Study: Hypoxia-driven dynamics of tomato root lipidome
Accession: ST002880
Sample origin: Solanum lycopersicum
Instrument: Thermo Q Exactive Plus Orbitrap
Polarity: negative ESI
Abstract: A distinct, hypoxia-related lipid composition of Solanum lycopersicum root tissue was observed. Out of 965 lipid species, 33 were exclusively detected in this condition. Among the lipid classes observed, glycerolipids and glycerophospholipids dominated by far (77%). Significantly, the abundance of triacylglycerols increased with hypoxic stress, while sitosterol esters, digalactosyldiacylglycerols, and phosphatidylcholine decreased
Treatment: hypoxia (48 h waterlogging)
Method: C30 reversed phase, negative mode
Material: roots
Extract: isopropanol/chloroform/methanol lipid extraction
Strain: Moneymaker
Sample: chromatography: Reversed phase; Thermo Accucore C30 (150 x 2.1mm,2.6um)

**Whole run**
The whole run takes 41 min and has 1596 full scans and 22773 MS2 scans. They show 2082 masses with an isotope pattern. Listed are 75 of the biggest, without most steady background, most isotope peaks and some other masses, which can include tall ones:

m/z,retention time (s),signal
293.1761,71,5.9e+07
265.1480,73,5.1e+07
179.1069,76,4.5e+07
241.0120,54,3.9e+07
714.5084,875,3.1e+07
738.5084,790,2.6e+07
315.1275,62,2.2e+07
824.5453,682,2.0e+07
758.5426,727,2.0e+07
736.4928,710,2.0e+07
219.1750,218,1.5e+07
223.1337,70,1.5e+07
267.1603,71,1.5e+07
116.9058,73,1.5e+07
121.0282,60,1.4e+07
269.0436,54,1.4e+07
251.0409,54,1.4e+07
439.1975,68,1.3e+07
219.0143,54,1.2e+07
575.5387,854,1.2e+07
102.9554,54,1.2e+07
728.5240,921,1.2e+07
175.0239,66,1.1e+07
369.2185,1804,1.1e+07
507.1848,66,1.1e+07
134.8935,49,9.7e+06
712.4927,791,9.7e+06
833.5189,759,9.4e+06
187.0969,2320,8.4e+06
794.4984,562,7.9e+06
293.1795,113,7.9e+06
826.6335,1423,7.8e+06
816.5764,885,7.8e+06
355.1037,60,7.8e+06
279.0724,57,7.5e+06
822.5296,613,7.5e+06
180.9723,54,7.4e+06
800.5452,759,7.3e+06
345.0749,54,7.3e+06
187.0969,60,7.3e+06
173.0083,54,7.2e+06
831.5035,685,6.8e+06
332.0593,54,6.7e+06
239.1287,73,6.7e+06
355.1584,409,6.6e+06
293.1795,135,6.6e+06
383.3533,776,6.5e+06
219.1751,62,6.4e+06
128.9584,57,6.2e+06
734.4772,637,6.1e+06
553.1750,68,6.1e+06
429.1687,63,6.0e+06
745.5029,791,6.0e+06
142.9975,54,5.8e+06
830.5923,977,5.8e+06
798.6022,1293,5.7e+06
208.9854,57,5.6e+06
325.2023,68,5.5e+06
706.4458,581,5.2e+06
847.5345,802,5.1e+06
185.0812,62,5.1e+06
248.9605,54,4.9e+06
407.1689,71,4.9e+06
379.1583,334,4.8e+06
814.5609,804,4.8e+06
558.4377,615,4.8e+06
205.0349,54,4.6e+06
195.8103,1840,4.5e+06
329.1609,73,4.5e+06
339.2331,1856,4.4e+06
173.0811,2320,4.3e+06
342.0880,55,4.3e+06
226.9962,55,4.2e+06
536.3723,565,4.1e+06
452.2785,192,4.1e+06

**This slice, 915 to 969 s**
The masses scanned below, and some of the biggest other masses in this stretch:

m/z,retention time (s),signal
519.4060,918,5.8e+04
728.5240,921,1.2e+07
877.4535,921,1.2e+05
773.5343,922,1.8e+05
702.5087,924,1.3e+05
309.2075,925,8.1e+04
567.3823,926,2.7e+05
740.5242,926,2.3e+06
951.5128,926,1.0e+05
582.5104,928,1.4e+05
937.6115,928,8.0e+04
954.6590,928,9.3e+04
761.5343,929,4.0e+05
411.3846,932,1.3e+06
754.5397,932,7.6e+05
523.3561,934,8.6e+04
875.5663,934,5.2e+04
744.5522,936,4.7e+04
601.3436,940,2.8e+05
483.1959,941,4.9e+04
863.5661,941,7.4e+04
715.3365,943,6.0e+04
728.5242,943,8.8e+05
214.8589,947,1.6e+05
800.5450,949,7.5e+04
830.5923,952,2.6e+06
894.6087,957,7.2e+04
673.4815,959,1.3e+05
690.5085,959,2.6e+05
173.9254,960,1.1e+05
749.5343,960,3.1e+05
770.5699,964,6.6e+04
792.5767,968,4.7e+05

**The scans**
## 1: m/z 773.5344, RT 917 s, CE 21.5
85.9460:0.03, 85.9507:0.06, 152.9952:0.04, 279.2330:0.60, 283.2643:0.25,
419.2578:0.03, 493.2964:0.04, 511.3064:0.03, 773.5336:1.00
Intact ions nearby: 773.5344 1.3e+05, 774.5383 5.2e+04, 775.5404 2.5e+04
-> The fragments point to phosphatidylglycerol (or its isomer BMP): PG 18:0_18:2, C42H79O10P, [M-H]-.
Assigned peaks:
  773.5336 C42H78O10P- precursor
  283.2643 C18H35O2-
  279.2330 C18H31O2-
  152.9952 C3H6O5P-

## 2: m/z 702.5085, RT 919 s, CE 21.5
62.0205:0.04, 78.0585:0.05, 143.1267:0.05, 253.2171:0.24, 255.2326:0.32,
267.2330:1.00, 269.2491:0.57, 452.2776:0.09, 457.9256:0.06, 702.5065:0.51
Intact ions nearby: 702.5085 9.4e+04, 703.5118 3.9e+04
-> Likely formula C38H74NO8P ([M-H]-, ion C38H73NO8P-). Estimated probability 1.00.
Assigned peaks:
  702.5065 C38H73NO8P- precursor
  452.2776 C21H43NO7P-
  269.2491 C17H33O2-
  267.2330 C17H31O2-
  255.2326 C16H31O2-
  253.2171 C16H29O2-

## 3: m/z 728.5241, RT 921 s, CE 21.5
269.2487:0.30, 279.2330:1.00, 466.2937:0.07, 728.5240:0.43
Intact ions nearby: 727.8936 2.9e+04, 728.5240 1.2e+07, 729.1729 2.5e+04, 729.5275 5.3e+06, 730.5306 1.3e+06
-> Lipid: PE 17:0_18:2 (C40H76NO8P, [M-H]-).
Assigned peaks:
  728.5240 C40H75NO8P- precursor
  466.2937 C22H45NO7P-
  279.2330 C18H31O2-
  269.2487 C17H33O2-

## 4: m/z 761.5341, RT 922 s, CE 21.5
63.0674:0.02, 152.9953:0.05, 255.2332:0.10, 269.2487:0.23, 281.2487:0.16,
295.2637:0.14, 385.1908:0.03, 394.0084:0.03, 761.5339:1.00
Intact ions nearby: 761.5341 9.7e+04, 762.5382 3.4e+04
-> [M-H]- of PG 35:1, C41H79O10P (rule-based lipid annotation). Only the total of carbons and double bonds is known.
Assigned peaks:
  761.5339 C41H78O10P- precursor
  295.2637 C19H35O2-
  281.2487 C18H33O2-
  269.2487 C17H33O2-
  255.2332 C16H31O2-
  152.9953 C3H6O5P-

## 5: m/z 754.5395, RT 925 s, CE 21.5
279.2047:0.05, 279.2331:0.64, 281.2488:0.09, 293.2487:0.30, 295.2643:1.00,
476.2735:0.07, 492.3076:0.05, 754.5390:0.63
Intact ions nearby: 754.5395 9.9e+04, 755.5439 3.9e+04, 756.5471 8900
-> Likely formula C42H78NO8P ([M-H]-, ion C42H77NO8P-). Estimated probability 0.99. Likely class: Glycerophospholipids.
Assigned peaks:
  754.5390 C42H77NO8P- precursor
  295.2643 C19H35O2-
  293.2487 C19H33O2-
  281.2488 C18H33O2-
  279.2331 C18H31O2-

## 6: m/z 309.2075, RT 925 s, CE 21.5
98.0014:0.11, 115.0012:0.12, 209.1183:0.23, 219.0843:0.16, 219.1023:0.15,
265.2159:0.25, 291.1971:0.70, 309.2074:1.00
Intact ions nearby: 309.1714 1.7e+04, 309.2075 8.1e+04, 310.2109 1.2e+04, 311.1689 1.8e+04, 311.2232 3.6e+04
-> Composition C18H29O4-; not identified further. Estimated probability 0.97.
Assigned peaks:
  309.2074 C18H29O4- precursor
  291.1971 C18H27O3- loss of H2O
  209.1183 C12H17O3-
  98.0014 C4H2O3-•

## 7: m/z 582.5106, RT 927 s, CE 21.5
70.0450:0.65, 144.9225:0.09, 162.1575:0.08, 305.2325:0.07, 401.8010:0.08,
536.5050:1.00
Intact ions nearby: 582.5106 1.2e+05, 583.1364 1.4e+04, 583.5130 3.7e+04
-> Composition C35H68NO5-; not identified further. Estimated probability 1.00. Likely class: Sphingolipids.
Assigned peaks:
  536.5050 C34H66NO3- loss of CH2O2
  305.2325 C16H33O5-

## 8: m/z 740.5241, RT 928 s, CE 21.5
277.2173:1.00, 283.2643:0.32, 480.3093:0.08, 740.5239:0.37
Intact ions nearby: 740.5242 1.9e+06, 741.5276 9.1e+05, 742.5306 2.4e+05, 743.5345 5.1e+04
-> phosphatidylethanolamine; PE 18:0_18:3; C41H76NO8P; [M-H]-. Chain lengths come from the fragments; sn-positions and double-bond positions are open.
Assigned peaks:
  740.5239 C41H75NO8P- precursor
  480.3093 C23H47NO7P-
  283.2643 C18H35O2-
  277.2173 C18H29O2-

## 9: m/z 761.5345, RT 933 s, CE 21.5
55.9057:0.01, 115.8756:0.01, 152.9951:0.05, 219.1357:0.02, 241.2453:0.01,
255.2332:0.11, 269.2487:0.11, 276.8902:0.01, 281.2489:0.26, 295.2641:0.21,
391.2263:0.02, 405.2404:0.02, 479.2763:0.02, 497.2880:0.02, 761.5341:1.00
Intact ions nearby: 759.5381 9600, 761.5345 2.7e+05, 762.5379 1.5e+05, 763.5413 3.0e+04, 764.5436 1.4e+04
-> Level 3: PG 35:1 | C41H79O10P | [M-H]-. Only the total of carbons and double bonds is known.
Assigned peaks:
  761.5341 C41H78O10P- precursor
  497.2880 C23H46O9P-
  405.2404 C20H38O6P-
  391.2263 C19H36O6P-
  295.2641 C19H35O2-
  281.2489 C18H33O2-
  269.2487 C17H33O2-
  255.2332 C16H31O2-
  152.9951 C3H6O5P-

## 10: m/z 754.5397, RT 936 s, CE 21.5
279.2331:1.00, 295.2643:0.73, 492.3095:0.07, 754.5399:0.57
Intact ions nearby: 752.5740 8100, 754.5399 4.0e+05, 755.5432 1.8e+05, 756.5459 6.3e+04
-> [M-H]- of PE 18:2_19:1, C42H78NO8P (rule-based lipid annotation).
Assigned peaks:
  754.5399 C42H77NO8P- precursor
  492.3095 C24H47NO7P-
  295.2643 C19H35O2-
  279.2331 C18H31O2-

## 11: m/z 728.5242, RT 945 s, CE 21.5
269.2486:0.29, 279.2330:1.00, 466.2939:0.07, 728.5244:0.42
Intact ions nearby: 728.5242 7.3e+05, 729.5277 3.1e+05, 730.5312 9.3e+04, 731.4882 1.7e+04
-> Level 3: PE 17:0_18:2 | C40H76NO8P | [M-H]-.
Assigned peaks:
  728.5244 C40H75NO8P- precursor
  466.2939 C22H45NO7P-
  279.2330 C18H31O2-
  269.2486 C17H33O2-

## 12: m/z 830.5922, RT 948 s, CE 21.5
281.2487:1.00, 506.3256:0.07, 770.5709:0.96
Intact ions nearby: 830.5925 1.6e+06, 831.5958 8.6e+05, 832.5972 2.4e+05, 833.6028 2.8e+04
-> Fragments are those of a phosphatidylcholine. Mass fits PC 18:1_18:1, C44H84NO8P, as [M+HCOO]-. Double-bond positions are not determined.
Assigned peaks:
  770.5709 C43H81NO8P- loss of C2H4O2
  506.3256 C25H49NO7P-
  281.2487 C18H33O2-

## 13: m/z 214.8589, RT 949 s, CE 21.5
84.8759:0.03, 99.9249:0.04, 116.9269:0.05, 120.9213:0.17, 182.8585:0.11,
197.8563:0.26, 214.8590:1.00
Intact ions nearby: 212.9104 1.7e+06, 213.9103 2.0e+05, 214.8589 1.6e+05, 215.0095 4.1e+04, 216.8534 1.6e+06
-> Reads as inorganic or metal-containing ion. Estimated probability 0.80.

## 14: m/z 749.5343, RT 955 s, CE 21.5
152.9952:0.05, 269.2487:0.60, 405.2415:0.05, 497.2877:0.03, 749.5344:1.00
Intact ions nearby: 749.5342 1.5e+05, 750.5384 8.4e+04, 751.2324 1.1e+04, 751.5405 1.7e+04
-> Lipid: PG 17:0_17:0 (C40H79O10P, [M-H]-).
Assigned peaks:
  749.5344 C40H78O10P- precursor
  497.2877 C23H46O9P-
  405.2415 C20H38O6P-
  269.2487 C17H33O2-
  152.9952 C3H6O5P-

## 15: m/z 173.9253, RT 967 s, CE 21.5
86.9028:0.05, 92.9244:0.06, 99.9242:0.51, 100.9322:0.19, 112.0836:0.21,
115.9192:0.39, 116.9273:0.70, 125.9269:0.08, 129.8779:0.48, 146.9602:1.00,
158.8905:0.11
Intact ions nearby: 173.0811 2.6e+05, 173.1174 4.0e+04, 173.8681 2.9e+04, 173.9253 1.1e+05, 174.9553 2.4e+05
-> Reads as inorganic or metal-containing ion. Estimated probability 0.80.

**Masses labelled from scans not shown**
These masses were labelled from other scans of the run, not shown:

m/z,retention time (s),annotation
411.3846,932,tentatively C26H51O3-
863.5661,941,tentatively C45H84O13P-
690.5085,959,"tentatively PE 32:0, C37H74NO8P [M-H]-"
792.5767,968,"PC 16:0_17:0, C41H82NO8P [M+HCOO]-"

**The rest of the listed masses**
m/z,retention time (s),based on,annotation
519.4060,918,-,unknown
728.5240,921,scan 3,"PE 17:0_18:2, C40H76NO8P [M-H]-"
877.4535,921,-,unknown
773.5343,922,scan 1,"PG 18:0_18:2 or its isomer BMP, C42H79O10P [M-H]-"
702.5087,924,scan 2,probably C38H74NO8P [M-H]-
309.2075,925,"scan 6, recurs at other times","C18H29O4- (perhaps background, or a peak's tail)"
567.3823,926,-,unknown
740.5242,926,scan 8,"PE 18:0_18:3, C41H76NO8P [M-H]-"
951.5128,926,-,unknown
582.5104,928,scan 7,C35H68NO5-
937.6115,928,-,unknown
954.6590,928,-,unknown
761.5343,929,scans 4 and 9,"PG 35:1 or its isomer BMP, C41H79O10P [M-H]-"
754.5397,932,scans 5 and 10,"PE 18:2_19:1, C42H78NO8P [M-H]-"
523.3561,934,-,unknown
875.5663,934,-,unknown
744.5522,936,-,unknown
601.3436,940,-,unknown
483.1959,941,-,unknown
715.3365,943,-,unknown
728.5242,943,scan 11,"PE 17:0_18:2, C40H76NO8P [M-H]-"
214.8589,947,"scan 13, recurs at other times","probably an inorganic or metal-containing ion (perhaps background, or a peak's tail)"
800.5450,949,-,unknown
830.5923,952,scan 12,"PC 18:1_18:1, C44H84NO8P [M+HCOO]-"
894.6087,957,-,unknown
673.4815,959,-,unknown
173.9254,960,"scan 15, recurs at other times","probably an inorganic or metal-containing ion (perhaps background, or a peak's tail)"
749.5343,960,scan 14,"PG 17:0_17:0 or its isomer BMP, C40H79O10P [M-H]-"
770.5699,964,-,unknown